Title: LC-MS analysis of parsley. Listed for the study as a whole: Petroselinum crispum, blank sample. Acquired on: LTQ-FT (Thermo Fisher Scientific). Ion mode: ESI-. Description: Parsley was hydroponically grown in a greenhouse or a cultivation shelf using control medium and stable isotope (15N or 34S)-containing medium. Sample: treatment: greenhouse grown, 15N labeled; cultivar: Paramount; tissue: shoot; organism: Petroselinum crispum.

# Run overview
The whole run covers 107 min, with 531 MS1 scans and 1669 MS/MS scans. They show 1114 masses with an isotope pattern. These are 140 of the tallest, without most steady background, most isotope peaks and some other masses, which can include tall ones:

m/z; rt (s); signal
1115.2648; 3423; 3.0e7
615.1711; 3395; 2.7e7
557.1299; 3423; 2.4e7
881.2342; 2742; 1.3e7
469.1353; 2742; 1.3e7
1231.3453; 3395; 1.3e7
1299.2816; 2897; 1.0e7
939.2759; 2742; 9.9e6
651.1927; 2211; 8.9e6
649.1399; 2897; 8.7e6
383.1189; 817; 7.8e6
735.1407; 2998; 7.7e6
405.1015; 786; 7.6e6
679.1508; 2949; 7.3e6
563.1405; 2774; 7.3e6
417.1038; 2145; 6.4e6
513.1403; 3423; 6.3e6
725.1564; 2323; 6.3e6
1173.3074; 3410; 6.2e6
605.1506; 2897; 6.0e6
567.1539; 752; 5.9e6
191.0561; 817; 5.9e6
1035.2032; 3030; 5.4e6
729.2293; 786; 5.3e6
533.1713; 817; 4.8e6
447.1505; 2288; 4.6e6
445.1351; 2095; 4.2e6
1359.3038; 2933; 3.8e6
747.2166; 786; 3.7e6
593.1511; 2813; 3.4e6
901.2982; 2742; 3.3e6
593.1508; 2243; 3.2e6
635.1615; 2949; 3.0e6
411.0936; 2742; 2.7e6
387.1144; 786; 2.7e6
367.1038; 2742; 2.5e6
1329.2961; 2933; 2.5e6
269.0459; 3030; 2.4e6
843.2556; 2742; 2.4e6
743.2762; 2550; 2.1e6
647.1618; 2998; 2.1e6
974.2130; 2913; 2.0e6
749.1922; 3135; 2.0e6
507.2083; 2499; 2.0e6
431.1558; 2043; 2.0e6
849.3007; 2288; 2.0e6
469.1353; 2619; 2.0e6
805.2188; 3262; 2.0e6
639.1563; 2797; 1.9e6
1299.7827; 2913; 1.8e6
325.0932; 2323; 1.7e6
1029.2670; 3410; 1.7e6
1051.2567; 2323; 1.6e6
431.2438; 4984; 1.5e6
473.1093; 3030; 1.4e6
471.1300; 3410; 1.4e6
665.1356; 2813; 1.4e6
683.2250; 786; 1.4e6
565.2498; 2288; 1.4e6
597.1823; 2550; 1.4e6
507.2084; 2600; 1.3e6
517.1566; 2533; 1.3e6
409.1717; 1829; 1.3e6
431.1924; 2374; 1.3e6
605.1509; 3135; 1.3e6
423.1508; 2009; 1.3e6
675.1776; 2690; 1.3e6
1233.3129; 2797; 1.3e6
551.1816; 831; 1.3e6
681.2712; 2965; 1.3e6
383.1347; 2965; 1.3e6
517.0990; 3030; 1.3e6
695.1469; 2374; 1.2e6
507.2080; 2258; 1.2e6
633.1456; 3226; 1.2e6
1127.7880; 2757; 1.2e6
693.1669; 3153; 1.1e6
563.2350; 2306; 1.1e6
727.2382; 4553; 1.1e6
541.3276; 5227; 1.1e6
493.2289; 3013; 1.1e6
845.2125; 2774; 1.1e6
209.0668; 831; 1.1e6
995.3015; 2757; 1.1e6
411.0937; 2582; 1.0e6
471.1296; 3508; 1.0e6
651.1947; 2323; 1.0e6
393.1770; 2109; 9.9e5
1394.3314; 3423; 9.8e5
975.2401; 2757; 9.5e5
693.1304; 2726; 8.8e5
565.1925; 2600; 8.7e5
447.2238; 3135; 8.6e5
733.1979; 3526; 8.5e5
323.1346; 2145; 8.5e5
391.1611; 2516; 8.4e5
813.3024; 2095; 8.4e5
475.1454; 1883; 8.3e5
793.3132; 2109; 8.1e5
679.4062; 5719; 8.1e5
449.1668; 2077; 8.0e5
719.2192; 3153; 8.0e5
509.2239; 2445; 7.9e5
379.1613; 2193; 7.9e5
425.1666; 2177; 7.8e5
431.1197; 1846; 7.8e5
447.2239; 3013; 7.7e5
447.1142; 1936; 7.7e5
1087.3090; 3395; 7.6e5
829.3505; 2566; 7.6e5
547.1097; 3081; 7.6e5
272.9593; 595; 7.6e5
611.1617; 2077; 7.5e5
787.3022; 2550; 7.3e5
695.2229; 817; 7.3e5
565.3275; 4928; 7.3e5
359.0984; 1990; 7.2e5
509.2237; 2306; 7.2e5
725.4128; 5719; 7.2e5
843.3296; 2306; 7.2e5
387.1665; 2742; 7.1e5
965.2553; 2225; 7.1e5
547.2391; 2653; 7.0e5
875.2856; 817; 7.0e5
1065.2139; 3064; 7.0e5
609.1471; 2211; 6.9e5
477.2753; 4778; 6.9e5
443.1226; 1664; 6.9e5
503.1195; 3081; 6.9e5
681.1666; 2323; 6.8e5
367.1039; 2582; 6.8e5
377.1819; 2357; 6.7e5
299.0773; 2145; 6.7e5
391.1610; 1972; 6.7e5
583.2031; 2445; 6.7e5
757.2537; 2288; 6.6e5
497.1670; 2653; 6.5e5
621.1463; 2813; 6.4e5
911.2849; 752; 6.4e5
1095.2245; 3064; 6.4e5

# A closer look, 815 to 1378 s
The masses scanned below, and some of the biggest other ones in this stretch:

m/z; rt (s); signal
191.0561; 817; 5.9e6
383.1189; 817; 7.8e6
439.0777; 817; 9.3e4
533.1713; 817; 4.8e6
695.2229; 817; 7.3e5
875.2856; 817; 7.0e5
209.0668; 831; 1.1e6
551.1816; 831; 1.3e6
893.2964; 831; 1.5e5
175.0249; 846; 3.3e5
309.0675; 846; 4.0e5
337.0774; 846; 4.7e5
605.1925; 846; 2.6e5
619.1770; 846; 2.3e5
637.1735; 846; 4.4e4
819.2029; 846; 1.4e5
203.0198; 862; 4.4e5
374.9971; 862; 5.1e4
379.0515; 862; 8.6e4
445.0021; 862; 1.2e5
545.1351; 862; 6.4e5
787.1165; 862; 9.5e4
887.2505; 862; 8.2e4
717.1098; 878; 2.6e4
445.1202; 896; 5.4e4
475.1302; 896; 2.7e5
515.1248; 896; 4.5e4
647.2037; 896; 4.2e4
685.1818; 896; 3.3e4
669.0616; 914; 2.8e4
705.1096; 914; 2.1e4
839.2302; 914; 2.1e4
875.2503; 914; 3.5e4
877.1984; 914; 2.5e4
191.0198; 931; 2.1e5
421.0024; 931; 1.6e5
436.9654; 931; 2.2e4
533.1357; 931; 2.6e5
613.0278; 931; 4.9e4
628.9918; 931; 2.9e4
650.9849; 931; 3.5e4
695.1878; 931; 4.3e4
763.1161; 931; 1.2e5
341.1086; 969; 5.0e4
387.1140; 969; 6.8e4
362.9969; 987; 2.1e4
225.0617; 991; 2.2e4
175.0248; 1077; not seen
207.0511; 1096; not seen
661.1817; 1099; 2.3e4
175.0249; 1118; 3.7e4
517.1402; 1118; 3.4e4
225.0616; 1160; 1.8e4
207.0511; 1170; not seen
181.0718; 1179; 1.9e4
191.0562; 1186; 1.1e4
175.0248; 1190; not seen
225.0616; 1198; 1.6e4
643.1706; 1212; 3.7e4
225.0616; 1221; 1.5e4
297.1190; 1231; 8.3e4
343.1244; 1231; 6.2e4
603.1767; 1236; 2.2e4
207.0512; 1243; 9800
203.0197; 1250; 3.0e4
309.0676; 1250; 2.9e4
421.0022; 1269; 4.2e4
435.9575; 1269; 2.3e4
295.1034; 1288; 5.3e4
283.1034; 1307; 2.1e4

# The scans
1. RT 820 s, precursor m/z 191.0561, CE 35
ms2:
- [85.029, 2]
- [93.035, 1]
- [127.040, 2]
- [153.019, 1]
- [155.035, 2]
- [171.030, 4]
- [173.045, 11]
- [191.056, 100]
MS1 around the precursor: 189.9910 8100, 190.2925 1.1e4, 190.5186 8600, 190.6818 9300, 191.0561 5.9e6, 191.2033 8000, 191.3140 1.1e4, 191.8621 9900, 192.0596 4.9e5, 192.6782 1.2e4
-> Assigned ions: 173.045 C7H9O5-, 127.040 C6H7O3-. Composition C7H11O6-; not identified further.

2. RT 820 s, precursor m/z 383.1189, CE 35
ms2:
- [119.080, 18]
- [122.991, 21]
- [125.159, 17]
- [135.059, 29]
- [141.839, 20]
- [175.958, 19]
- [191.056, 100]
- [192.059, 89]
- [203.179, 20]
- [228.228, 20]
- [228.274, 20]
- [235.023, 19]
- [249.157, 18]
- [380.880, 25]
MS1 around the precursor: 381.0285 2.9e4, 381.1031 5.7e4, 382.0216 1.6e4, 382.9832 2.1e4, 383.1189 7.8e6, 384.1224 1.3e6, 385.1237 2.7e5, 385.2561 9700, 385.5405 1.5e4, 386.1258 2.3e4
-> Tentative composition C14H23O12-. This scan alone may not settle the call. Some main peaks are unassigned, so the spectrum may be mixed.

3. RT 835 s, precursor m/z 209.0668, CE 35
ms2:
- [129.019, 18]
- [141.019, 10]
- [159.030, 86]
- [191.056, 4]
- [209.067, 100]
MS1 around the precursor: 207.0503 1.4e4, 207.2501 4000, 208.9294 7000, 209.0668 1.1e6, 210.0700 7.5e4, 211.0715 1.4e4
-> Ion C7H13O7-, likely [M-H]- of C7H14O7; structure open.
Possible structures for C7H14O7 [M-H]- (probability):
15% 2,4,5,6-tetrahydroxy-3-methoxyhexanoic acid, COC(C(O)C(=O)O)C(O)C(O)CO (in silico)
9% 1-methoxycyclohexane-1,2,3,4,5,6-hexol, COC1(O)C(O)C(O)C(O)C(O)C1O
3% COC(CO)C(O)C(O)C(O)C(=O)O (in silico)
73% other

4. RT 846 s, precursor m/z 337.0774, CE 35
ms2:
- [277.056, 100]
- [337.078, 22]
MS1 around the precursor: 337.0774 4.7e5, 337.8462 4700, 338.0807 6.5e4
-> Composition C12H17O11-; not identified further.

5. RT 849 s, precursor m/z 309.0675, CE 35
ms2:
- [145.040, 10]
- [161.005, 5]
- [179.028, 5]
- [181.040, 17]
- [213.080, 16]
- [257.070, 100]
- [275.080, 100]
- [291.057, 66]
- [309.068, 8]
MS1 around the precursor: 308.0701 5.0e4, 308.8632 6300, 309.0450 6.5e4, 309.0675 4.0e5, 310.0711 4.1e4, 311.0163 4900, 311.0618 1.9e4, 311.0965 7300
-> Losses from the precursor: H2O to 291.057, H2S to 275.080. Ranked ion formulas (unconfirmed): C10H18N2O5PS-, score 0.37. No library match.

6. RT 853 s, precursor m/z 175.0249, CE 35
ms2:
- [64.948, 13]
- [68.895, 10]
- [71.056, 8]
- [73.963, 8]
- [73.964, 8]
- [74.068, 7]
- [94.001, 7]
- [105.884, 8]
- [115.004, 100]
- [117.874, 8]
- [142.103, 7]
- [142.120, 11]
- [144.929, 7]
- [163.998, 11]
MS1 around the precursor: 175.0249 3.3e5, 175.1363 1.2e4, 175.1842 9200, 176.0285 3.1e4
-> Composition C6H7O6-; not identified further.

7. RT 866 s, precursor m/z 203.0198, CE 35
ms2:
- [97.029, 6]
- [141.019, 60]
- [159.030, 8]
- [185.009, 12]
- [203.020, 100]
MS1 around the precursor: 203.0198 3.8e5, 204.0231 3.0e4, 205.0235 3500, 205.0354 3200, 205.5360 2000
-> Assigned product ions: 185.009 C7H5O6-, 141.019 C6H5O4-. Composition C7H7O7-; not identified further.

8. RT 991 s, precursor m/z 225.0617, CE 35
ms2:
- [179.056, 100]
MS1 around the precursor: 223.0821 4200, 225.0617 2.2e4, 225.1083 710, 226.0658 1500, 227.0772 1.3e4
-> Composition C7H13O8-; not identified further.

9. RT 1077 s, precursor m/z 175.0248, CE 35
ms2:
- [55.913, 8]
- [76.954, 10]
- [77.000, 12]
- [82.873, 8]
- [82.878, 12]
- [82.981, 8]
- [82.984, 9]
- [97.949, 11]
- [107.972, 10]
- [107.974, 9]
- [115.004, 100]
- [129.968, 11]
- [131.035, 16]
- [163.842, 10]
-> Assigned product ions: 131.035 C5H7O4-, 115.004 C4H3O4-. Composition C6H7O6-; not identified further.

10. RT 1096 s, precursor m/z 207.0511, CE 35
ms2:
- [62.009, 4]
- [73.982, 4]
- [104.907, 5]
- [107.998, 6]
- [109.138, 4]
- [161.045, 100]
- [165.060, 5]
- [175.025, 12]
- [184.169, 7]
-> Peaks explained: 175.025 C6H7O6-, 161.045 C6H9O5-. Composition C7H11O7-; not identified further.

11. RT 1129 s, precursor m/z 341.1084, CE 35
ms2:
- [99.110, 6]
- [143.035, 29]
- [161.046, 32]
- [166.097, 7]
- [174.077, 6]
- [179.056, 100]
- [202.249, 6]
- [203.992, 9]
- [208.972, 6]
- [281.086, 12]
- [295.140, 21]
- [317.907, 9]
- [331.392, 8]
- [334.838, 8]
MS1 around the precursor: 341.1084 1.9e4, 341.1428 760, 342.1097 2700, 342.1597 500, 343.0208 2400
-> Fragments: 179.056 C6H11O6-, 161.046 C6H9O5-, 143.035 C6H7O4-. Composition C12H21O11-; not identified further.

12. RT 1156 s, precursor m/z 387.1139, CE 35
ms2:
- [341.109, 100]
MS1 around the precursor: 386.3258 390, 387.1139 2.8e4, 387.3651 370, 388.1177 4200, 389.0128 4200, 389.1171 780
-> Losses from the precursor: CH2O2 to 341.109. Tentative composition C13H23O13-.

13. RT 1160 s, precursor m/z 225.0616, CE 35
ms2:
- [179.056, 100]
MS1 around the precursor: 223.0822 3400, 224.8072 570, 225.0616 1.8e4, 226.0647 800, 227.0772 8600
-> Composition C7H13O8-; not identified further.

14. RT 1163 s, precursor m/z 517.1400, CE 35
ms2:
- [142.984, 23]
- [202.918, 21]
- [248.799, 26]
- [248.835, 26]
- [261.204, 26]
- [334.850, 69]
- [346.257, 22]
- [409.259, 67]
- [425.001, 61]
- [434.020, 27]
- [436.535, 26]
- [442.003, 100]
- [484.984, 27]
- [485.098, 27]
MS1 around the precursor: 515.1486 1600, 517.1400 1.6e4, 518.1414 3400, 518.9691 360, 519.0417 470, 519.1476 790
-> Tentative composition C18H29O17-. This scan alone may not settle the call. Some main peaks are unassigned, so the spectrum may be mixed.

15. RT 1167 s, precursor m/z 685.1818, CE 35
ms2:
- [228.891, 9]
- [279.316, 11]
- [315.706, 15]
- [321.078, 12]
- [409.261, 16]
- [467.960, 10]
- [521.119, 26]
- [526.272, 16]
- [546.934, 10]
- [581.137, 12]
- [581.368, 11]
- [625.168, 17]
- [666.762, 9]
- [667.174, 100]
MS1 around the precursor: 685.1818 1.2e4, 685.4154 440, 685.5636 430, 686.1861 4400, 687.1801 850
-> Losses from the precursor: H2O to 667.174. Formula: undetermined. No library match.

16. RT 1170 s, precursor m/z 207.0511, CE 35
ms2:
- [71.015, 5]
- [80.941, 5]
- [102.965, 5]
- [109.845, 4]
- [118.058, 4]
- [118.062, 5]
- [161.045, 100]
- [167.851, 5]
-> Assigned product ions: 161.045 C6H9O5-, 71.015 C3H3O2-. Composition C7H11O7-; not identified further.

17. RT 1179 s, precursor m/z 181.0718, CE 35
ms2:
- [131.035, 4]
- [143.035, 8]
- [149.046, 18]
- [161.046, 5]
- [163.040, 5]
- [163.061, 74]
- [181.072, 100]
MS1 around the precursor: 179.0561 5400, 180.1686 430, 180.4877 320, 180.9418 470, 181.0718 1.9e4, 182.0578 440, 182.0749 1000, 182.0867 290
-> Losses from the precursor: H2O to 163.061, CH4O to 149.046. [M-H]- of C6H14O6; probably Mannitol, OCC(O)C(O)C(O)C(O)CO or a near isomer. Likely class: Organooxygen compounds.

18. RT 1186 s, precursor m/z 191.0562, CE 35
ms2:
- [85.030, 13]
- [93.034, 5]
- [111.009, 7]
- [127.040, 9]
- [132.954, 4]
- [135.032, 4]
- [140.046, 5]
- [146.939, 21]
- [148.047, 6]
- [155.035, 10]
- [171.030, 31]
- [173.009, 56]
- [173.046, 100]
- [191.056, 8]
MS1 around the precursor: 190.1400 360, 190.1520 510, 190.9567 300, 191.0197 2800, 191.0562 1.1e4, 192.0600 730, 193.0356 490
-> Losses from the precursor: H2O to 173.046. Tentative composition C7H11O6-. This spectrum alone may not be enough to confirm it.
Possible structures for C7H12O6 [M-H]- (probability):
49% Quinic acid, O=C(O)C1(O)CC(O)C(O)C(O)C1
3% bicyclo[3.1.1]heptane-1,2,3,4,5,6-hexol, OC1C(O)C2(O)CC(O)(C1O)C2O
3% 1,2,3,4-tetrahydroxycyclohexane-1-carboxylic acid, O=C(O)C1(O)CCC(O)C(O)C1O
45% other

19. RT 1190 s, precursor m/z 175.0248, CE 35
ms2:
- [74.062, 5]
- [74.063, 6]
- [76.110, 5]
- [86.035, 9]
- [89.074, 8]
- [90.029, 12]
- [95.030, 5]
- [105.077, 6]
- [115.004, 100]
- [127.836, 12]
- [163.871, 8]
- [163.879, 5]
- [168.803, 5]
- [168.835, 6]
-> Composition C6H7O6-; not identified further.

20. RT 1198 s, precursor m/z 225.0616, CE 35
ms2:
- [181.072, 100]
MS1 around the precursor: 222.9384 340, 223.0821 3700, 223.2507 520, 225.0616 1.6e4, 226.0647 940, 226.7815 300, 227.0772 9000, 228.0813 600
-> Losses from the precursor: CO2 to 181.072. Tentative composition C7H13O8-.

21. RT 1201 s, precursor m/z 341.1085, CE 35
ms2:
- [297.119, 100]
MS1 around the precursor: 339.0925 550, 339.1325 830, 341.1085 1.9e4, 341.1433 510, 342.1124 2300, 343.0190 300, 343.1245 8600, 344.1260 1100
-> This mass peaks at the same time as that of scan 12, which has this ion among its fragments, so it may be a piece broken off in the ion source. Going by this scan only: Losses from the precursor: CO2 to 297.119. Tentative composition C12H21O11-.

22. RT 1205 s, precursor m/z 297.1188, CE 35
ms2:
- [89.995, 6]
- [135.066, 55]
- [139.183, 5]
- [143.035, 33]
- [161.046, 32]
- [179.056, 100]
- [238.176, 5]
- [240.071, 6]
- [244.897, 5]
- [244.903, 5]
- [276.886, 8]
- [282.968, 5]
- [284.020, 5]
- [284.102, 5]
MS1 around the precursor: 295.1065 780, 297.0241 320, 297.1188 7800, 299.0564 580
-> Losses from the precursor: C6H10O5 to 135.066. Fragment formulas: 179.056 C6H11O6-, 143.035 C6H7O4-, 135.066 C5H11O4-. Tentative composition C11H21O9-.

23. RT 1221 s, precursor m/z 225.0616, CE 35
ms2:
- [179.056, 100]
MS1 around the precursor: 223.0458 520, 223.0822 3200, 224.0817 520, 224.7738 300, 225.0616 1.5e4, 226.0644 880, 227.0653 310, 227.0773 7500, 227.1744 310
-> Composition C7H13O8-; not identified further.

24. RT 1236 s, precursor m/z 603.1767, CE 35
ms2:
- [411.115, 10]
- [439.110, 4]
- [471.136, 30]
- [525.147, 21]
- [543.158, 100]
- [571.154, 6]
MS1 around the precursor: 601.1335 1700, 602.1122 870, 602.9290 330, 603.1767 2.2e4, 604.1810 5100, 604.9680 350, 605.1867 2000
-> Peaks explained: 543.158 C20H31O17-, 471.136 C17H27O15-. Precursor ion composition C22H35O19-; no structure assigned.

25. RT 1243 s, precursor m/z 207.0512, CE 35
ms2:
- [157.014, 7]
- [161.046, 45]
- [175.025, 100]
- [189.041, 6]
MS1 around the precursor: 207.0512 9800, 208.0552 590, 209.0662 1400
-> Composition C7H11O7-; not identified further.

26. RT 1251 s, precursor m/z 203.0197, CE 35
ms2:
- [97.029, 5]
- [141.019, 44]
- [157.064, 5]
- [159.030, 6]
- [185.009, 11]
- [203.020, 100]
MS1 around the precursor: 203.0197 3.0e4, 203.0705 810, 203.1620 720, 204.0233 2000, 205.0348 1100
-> Fragments: 185.009 C7H5O6-, 159.030 C6H7O5-, 141.019 C6H5O4-. Ion C7H7O7-, likely [M-H]- of C7H8O7; structure open.

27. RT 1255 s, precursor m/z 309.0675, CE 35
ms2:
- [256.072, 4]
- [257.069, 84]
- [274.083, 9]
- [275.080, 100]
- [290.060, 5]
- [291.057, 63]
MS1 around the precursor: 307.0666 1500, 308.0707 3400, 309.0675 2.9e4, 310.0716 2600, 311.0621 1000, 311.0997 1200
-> Losses from the precursor: H2O to 291.057, H2S to 275.080. Ranked ion formulas (unconfirmed): C10H18N2O5PS-, score 0.19; C12H13N4O4S-, score 0.09. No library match.

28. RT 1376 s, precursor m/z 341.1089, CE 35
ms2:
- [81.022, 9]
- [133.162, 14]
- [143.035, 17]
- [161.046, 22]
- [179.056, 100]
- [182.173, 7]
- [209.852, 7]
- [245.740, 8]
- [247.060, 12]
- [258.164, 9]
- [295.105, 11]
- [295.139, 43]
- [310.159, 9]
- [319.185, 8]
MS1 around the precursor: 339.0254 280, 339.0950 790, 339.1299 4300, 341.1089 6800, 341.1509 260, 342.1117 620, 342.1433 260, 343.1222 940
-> This mass peaks at the same time as that of scan 12, whose fragments include this mass, so it may be a piece formed before the scan. Going by this scan only: Fragment formulas: 179.056 C6H11O6-, 161.046 C6H9O5-. Composition C12H21O11-; not identified further.

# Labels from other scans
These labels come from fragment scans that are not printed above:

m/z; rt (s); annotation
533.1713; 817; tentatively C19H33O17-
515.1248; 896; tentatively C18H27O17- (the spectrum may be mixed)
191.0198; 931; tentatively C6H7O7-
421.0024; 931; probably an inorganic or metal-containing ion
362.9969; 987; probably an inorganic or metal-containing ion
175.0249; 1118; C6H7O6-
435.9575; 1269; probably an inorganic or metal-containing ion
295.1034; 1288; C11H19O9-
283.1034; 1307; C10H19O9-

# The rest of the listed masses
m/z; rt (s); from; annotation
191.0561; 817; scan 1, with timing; C7H11O6-, probably an in-source fragment of the molecule that gives 383.1189 (tentatively C14H23O12-)
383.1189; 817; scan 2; tentatively C14H23O12- (the spectrum may be mixed)
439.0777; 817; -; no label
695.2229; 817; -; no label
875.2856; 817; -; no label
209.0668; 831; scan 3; probably C7H14O7 [M-H]-
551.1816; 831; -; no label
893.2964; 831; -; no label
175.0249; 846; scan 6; C6H7O6-
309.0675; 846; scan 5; no label
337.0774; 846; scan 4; C12H17O11-
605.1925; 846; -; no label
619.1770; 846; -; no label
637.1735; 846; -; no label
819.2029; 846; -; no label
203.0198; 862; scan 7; C7H7O7-
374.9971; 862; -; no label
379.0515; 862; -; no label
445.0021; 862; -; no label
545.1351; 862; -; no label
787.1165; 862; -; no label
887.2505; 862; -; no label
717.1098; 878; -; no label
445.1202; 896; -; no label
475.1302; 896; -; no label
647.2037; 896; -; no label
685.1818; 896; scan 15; no label
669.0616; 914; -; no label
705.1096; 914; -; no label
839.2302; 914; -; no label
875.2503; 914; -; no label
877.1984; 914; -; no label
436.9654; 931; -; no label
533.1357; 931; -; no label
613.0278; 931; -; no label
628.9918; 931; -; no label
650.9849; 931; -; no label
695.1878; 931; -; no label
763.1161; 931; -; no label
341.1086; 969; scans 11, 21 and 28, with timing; C12H21O11-, probably an in-source fragment of the molecule that gives 387.1140 (tentatively C13H23O13-)
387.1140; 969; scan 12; tentatively C13H23O13-
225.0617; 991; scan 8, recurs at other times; C7H13O8- (perhaps background, or a peak's tail)
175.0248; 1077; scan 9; C6H7O6- (not in the survey scan, so doubtful)
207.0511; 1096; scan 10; C7H11O7- (not in the survey scan, so doubtful)
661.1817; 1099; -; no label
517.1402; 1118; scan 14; tentatively C18H29O17- (the spectrum may be mixed)
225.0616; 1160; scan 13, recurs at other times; C7H13O8- (perhaps background, or a peak's tail)
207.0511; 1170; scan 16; C7H11O7- (not in the survey scan, so doubtful)
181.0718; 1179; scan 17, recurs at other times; likely Mannitol or an isomer, C6H14O6 [M-H]- (perhaps background, or a peak's tail)
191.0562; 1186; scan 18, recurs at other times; tentatively C7H11O6- (perhaps background, or a peak's tail)
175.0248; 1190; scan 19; C6H7O6- (not in the survey scan, so doubtful)
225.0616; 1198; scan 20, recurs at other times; tentatively C7H13O8- (perhaps background, or a peak's tail)
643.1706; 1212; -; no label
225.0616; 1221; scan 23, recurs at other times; C7H13O8- (perhaps background, or a peak's tail)
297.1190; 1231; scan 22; tentatively C11H21O9-
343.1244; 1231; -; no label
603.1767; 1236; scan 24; C22H35O19-
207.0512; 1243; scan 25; C7H11O7-
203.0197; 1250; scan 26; probably C7H8O7 [M-H]-
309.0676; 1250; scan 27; no label
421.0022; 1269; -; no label